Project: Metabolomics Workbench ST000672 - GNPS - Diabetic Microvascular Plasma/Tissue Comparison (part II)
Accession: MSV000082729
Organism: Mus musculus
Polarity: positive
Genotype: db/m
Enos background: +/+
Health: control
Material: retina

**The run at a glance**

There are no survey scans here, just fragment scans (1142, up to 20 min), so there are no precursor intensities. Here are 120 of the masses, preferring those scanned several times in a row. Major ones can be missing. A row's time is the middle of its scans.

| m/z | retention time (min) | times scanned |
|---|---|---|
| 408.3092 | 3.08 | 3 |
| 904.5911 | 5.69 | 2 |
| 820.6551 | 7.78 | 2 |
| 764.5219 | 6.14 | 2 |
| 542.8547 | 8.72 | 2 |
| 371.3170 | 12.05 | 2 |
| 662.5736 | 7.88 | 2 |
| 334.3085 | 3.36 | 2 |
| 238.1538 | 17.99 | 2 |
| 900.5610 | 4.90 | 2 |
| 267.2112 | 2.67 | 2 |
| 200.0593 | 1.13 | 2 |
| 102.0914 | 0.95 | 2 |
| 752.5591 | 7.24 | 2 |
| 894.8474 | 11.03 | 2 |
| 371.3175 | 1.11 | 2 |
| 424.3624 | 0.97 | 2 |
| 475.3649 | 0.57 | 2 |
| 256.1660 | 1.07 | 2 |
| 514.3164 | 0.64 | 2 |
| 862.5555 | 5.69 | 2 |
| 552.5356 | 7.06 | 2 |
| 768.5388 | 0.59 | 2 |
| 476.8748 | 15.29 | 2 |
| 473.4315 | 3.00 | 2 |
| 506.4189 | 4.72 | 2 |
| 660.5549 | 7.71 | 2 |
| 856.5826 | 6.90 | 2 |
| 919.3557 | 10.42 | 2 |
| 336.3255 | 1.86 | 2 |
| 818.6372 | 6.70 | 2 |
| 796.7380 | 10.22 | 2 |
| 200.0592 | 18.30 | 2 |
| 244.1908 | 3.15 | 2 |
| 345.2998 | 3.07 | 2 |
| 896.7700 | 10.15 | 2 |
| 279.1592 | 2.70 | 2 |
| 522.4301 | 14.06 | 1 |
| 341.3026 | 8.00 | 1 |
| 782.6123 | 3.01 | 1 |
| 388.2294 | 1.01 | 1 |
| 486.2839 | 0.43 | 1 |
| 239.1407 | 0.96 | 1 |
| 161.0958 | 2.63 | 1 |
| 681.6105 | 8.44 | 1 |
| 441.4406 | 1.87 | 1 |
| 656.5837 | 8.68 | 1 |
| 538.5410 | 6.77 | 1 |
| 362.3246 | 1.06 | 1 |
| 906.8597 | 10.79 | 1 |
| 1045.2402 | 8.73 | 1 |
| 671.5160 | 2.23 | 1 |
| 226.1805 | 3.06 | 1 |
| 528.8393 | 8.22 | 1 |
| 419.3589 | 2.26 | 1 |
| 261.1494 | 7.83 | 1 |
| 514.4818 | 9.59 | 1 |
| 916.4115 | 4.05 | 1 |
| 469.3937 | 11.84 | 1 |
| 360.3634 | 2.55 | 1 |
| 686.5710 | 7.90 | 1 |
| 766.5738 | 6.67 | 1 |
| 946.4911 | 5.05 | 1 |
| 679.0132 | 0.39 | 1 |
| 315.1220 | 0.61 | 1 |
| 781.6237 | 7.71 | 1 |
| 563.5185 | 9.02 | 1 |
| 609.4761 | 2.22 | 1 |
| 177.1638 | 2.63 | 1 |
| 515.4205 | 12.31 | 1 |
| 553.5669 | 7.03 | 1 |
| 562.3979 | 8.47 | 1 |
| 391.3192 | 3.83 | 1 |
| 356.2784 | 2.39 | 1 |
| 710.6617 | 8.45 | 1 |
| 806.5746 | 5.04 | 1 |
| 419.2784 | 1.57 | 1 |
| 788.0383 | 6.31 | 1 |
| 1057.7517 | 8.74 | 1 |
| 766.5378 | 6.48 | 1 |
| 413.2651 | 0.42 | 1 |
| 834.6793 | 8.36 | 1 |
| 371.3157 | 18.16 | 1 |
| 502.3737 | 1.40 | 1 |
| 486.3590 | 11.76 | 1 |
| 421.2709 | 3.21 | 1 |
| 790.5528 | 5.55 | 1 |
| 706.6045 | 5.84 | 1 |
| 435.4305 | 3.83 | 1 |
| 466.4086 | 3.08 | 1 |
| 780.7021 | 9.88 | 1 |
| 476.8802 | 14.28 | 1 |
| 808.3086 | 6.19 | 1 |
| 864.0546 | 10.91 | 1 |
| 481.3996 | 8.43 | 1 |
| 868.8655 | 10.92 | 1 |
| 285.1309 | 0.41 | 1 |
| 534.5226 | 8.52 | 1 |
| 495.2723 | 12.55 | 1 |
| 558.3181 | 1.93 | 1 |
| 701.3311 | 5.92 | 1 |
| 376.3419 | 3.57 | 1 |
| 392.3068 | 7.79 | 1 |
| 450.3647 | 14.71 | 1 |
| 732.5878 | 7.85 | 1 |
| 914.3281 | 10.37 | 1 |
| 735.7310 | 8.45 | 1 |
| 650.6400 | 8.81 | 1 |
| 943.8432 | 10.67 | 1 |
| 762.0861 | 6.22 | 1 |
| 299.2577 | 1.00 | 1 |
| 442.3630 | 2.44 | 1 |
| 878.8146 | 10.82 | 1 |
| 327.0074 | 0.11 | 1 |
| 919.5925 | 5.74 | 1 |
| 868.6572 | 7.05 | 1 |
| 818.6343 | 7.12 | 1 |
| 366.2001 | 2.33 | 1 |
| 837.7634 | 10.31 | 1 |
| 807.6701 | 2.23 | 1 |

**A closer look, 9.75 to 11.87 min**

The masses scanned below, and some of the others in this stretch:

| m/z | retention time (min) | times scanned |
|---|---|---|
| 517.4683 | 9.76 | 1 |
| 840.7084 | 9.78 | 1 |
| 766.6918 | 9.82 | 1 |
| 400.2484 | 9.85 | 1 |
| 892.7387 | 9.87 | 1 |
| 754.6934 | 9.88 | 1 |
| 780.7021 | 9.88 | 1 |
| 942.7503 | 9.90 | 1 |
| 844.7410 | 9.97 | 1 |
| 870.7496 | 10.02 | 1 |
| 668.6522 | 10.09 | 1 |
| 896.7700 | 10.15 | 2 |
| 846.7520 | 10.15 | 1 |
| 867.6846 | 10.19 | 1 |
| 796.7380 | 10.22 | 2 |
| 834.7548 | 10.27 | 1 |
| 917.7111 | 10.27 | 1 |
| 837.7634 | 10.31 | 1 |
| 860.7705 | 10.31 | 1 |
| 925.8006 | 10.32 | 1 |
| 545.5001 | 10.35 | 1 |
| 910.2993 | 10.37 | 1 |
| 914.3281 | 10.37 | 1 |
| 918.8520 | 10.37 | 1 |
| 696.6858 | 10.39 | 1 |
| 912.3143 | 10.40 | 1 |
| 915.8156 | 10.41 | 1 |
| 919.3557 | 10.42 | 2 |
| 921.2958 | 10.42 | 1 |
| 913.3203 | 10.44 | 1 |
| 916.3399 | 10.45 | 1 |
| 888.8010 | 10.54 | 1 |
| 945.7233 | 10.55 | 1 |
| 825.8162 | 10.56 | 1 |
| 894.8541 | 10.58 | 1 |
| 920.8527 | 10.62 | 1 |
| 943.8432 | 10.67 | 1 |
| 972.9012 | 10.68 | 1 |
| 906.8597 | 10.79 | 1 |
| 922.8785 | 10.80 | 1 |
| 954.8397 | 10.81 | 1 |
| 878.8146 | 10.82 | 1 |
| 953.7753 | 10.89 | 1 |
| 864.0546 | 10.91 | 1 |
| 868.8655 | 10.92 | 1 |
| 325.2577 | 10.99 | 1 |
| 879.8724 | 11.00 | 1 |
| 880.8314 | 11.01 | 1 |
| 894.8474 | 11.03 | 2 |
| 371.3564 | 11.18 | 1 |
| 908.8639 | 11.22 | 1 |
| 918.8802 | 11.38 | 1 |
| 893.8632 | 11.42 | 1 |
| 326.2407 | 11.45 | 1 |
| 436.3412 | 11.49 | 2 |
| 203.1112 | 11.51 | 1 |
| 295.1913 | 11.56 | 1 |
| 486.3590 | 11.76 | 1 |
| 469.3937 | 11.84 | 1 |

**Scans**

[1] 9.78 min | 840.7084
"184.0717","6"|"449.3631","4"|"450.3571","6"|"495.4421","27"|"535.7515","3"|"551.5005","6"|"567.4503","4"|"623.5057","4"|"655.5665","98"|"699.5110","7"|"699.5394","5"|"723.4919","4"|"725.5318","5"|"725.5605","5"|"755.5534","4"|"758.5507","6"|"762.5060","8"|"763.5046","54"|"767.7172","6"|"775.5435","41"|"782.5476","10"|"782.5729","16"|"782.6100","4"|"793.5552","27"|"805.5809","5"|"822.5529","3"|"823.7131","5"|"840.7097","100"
Composition C53H94NO6+; not identified further. This scan alone may not settle the call.

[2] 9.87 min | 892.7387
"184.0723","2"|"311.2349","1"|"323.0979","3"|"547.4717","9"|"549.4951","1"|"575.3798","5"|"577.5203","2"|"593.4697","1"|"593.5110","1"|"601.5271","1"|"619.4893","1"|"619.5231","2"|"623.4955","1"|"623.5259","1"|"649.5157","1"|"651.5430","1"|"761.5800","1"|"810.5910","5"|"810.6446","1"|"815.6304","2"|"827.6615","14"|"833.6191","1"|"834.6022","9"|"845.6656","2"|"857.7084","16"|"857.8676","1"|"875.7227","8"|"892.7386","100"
Likely formula C57H94O6 ([M+NH4]+, ion C57H98NO6+).

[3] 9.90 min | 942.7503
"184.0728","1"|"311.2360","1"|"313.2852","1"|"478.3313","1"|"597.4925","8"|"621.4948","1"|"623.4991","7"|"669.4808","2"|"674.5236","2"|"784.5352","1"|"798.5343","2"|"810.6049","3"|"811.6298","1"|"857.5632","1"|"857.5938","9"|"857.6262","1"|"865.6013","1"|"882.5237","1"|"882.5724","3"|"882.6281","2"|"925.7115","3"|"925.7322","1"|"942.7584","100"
Composition C61H100NO6+; not identified further.

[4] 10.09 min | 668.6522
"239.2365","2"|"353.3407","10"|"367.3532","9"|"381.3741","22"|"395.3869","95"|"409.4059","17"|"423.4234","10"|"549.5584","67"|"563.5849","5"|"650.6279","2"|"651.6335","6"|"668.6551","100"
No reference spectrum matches. Candidate ion formulas, none certain: C42H86NO4+, score 0.61. Assuming C42H86NO4+: assigned product ions: 651.6335 C42H83O4+, 549.5584 C37H73O2+, 409.4059 C27H53O2+, 395.3869 C26H51O2+, 381.3741 C25H49O2+, 353.3407 C23H45O2+.

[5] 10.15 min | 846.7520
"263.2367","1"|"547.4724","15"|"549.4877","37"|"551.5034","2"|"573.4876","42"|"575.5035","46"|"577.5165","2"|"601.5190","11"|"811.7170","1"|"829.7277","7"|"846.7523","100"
Lipid: TG 50:3 (C53H96O6, [M+NH4]+).
Assigned peaks: 846.7523 = precursor; 829.7277 = C53H97O6+; 601.5190 = C39H69O4+; 577.5165 = C37H69O4+; 575.5035 = C37H67O4+; 573.4876 = C37H65O4+; 549.4877 = C35H65O4+; 547.4724 = C35H63O4+

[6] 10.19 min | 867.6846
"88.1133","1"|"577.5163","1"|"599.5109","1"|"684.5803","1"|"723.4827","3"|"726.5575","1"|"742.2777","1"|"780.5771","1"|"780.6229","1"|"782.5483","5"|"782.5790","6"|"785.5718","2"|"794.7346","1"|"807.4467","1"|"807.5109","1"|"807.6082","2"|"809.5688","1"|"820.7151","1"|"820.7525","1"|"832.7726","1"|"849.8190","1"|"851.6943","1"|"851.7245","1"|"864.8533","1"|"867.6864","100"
Comes out with scan 5, and together they fit one molecule, C53H96O6, as [M+NH4]+ there and [M+K]+ here. The ion is then C53H96KO6+.

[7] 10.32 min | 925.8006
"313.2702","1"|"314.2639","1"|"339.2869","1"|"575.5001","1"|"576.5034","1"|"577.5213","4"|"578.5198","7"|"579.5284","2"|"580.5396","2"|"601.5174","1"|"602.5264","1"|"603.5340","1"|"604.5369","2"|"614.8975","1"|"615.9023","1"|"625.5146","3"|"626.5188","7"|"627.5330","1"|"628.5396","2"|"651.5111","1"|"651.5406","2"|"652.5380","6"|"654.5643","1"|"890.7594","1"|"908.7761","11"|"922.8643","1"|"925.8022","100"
Composition C59H106NO6+; not identified further. The selected precursor is its M+1 isotope peak.

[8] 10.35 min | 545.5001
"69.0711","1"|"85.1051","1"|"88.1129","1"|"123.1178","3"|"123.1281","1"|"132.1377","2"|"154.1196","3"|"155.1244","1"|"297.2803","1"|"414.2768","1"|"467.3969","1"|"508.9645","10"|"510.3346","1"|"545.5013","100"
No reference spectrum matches. No confident formula. Fragments with one fitting formula: 132.1377 C7H18NO+, 123.1178 C9H15+, 88.1129 C5H14N+, 69.0711 C5H9+.

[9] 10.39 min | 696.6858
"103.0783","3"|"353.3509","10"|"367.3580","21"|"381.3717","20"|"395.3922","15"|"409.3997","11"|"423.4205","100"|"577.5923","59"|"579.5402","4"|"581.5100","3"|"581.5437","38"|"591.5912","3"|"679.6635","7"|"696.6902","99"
Tentative composition C44H90NO4+.
Assigned peaks: 696.6902 = precursor; 679.6635 = C44H87O4+; 577.5923 = C39H77O2+; 423.4205 = C28H55O2+; 381.3717 = C25H49O2+; 367.3580 = C24H47O2+

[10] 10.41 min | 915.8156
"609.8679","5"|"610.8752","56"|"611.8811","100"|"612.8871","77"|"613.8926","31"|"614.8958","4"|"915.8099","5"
Tentative composition C57H107N2O6+. Another ion of the same compound would help confirm this. Some main peaks are unassigned, so the spectrum may be mixed.

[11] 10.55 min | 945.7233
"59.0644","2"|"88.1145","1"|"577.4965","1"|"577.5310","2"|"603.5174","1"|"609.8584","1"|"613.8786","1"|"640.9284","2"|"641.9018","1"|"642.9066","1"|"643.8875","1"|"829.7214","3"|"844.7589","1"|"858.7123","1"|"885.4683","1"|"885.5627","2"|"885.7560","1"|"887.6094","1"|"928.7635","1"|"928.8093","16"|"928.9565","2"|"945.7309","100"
Tentative composition C59H102KO6+. Another ion of the same compound would help confirm this.

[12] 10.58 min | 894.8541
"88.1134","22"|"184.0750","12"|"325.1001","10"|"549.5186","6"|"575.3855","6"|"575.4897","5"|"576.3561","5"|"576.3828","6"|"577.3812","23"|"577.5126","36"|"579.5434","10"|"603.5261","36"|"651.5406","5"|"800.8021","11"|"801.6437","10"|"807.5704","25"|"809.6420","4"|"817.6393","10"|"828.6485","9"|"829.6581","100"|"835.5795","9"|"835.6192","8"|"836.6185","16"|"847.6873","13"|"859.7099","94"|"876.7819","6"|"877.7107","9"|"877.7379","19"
Tentative composition C56H112NO6+. This scan alone may not settle the call.

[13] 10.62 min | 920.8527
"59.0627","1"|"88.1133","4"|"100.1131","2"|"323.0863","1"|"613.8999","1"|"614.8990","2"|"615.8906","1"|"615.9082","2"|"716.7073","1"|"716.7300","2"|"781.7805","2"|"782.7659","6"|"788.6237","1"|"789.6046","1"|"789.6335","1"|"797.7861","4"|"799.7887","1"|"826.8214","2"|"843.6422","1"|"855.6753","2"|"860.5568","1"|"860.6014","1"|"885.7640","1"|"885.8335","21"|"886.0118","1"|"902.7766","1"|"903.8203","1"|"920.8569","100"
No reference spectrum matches. No confident formula. Fragments with one fitting formula: 100.1131 C6H14N+, 88.1133 C5H14N+.

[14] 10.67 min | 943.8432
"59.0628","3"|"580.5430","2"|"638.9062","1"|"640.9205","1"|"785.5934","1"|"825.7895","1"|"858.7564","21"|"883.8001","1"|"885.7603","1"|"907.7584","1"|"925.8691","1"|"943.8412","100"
Tentative composition C59H111N2O6+. Another ion of the same compound would help confirm this.
Assigned peaks: 943.8412 = precursor; 885.7603 = C55H101N2O6+; 858.7564 = C54H100NO6+; 825.7895 = C52H105O6+

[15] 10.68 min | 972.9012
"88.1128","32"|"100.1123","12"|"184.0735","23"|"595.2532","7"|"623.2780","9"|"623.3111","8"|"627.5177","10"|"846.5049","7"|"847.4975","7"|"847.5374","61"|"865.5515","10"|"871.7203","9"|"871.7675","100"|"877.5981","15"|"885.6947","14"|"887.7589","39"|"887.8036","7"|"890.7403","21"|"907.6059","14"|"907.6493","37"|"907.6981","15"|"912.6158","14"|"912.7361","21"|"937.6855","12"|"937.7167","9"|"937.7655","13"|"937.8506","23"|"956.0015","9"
Tentative composition C62H118NO6+. This scan alone may not settle the call.

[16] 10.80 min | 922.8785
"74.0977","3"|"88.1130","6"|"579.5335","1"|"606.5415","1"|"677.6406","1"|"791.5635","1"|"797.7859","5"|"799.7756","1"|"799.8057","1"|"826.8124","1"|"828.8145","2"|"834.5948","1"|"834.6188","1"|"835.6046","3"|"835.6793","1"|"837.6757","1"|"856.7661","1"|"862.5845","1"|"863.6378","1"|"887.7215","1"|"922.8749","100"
Tentative composition C58H116NO6+. Class: Glycerolipids.
Assigned peaks: 922.8749 = precursor; 828.8145 = C55H106NO3+; 826.8124 = C56H106O3+•; 799.7756 = C50H103O6+; 677.6406 = C44H85O4+; 579.5335 = C37H71O4+

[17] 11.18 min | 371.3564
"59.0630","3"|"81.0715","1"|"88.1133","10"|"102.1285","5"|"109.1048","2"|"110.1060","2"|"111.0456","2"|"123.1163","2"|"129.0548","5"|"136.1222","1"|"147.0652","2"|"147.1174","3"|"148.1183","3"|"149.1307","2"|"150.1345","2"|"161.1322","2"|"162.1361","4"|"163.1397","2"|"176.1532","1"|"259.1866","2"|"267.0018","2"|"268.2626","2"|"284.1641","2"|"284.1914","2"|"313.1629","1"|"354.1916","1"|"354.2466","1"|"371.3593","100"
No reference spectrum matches. No confident formula. Fragments with one fitting formula: 161.1322 C12H17+, 147.1174 C11H15+, 123.1163 C9H15+, 102.1285 C6H16N+, 88.1133 C5H14N+.

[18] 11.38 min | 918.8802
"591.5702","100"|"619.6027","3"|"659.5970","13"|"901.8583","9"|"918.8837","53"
Likely formula C59H112O5 ([M+NH4]+, ion C59H116NO5+).
Assigned peaks: 918.8837 = precursor; 901.8583 = C59H113O5+; 591.5702 = C39H75O3+

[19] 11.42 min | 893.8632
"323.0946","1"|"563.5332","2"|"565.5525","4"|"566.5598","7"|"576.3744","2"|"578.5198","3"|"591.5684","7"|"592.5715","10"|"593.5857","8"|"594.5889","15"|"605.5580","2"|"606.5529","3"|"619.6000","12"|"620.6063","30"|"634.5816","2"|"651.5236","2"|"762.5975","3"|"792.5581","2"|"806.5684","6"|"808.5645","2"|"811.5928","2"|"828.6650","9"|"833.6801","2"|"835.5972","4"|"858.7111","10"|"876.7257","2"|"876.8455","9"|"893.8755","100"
Tentative composition C56H113N2O5+.
Assigned peaks: 893.8755 = precursor; 619.6000 = C41H79O3+; 593.5857 = C39H77O3+; 591.5684 = C39H75O3+; 565.5525 = C37H73O3+

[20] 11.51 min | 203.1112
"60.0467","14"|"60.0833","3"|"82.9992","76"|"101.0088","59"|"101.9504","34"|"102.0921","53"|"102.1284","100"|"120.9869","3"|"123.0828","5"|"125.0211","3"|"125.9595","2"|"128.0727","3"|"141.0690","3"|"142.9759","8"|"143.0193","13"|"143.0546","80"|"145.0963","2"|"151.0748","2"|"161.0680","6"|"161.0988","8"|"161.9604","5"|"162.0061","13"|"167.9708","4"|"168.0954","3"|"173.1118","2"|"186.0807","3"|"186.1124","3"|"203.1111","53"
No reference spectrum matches. No confident formula.

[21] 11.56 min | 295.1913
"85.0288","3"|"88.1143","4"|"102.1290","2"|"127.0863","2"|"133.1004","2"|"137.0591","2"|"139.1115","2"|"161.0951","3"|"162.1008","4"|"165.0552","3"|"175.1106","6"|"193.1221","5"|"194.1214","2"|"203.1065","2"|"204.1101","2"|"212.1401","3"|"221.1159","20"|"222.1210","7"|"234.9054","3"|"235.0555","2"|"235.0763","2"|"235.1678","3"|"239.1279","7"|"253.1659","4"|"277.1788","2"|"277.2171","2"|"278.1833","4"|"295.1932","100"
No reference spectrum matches. No confident formula. Neutral losses: C4H8 to 239.1279. Fragments with one fitting formula: 102.1290 C6H16N+, 85.0288 C4H5O2+.

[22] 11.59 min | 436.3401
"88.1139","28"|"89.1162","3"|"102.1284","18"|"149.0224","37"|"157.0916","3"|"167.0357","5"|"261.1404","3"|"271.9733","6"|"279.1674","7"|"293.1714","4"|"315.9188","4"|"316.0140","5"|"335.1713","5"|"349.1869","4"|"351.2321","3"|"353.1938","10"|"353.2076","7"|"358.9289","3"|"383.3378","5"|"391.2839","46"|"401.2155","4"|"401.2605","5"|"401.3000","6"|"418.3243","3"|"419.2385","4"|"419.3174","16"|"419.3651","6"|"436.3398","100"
Tentative composition C26H46NO4+. This scan alone may not settle the call.
Assigned peaks: 436.3398 = precursor; 419.3174 = C26H43O4+; 391.2839 = C24H39O4+; 149.0224 = C8H5O3+; 102.1284 = C6H16N+
Structure candidates for C26H42O4 [M+NH4]+, most likely first: Diisononyl phthalate, CC(C)CCCCCCOC(=O)c1ccccc1C(=O)OCCCCCCC(C)C 0.20; Octyl decyl phthalate, CCCCCCCCCCOC(=O)c1ccccc1C(=O)OCCCCCCCC 0.04; Dinonyl phthalate, CCCCCCCCCOC(=O)c1ccccc1C(=O)OCCCCCCCCC 0.03; 2-octadecoxycarbonylbenzoic acid, CCCCCCCCCCCCCCCCCCOC(=O)c1ccccc1C(=O)O 0.03; none of these 0.70

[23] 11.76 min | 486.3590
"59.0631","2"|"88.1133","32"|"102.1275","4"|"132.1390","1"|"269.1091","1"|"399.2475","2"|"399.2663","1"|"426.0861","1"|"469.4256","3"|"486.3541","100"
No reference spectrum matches. Candidate ion formulas, none certain: C30H48NO4+, score 0.46. Fragments with one fitting formula: 102.1275 C6H16N+, 88.1133 C5H14N+.

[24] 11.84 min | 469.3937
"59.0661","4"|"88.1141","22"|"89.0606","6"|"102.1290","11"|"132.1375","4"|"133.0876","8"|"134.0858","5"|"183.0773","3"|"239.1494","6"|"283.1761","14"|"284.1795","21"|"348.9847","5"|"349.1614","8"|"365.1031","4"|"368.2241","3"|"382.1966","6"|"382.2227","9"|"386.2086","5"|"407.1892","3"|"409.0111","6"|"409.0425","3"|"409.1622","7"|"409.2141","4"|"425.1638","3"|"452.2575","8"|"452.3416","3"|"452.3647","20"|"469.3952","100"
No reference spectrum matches. No confident formula. Fragments with one fitting formula: 132.1375 C7H18NO+, 102.1290 C6H16N+, 89.0606 C4H9O2+. Possible markers: 89.0606 (polyethylene glycol unit).

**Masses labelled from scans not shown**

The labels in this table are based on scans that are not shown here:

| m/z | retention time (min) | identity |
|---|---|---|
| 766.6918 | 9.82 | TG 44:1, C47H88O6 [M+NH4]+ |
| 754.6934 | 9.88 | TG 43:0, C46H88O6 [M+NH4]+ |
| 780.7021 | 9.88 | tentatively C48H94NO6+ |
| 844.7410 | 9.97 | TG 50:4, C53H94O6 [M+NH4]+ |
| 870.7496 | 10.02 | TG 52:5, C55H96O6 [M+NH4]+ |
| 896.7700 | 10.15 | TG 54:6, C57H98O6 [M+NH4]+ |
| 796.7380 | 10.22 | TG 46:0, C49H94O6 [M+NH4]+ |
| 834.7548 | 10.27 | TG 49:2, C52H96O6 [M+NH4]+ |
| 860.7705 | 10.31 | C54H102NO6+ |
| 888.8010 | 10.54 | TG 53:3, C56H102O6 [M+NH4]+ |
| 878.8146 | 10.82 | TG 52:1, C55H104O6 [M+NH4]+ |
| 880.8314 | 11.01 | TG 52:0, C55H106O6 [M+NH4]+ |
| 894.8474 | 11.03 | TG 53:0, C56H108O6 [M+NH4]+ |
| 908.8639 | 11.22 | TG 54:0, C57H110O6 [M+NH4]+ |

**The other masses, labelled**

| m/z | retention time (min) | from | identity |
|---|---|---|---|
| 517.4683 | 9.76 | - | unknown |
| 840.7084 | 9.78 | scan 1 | probably C53H94NO6+ |
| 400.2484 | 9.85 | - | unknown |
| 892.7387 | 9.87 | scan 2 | probably C57H94O6 [M+NH4]+ |
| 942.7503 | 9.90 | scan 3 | probably C61H100NO6+ |
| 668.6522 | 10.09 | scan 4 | unknown |
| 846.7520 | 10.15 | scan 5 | TG 50:3, C53H96O6 [M+NH4]+ |
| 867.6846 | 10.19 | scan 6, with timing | probably [M+K]+ of the molecule that gives 846.7520 (TG 50:3) |
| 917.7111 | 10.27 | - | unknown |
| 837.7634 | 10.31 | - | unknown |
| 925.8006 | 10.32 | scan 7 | perhaps an isotope peak of C59H106NO6+ |
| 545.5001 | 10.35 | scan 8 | unknown |
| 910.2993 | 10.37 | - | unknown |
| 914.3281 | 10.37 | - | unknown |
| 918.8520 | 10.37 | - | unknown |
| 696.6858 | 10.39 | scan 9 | tentatively C44H90NO4+ |
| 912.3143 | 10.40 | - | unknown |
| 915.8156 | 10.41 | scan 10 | tentatively C57H107N2O6+ (the spectrum may be mixed) |
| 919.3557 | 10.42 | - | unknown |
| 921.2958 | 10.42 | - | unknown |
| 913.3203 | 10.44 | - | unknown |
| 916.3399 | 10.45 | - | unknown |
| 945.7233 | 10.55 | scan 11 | tentatively C59H102KO6+ |
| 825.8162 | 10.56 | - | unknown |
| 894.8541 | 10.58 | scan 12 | tentatively C56H112NO6+ |
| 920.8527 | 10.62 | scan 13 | unknown |
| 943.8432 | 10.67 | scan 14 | tentatively C59H111N2O6+ |
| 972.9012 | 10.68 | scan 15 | tentatively C62H118NO6+ |
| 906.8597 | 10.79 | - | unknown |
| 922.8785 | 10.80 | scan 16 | tentatively C58H116NO6+ |
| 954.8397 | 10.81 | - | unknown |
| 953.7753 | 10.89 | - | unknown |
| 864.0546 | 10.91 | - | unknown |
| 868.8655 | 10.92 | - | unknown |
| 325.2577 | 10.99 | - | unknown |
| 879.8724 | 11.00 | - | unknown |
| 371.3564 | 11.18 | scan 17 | unknown |
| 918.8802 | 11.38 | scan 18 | probably C59H112O5 [M+NH4]+ |
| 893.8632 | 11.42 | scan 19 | tentatively C56H113N2O5+ |
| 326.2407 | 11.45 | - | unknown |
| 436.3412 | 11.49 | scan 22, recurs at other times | tentatively C26H46NO4+ (perhaps background, or a peak's tail) |
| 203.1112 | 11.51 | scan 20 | unknown |
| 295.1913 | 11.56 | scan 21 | unknown |
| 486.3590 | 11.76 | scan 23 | unknown |
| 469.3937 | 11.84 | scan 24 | unknown |

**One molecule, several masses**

- At 10.15 min, 2 masses probably come from one molecule, TG 50:3 (C53H96O6): 846.7520 [M+NH4]+ and 867.6846 [M+K]+.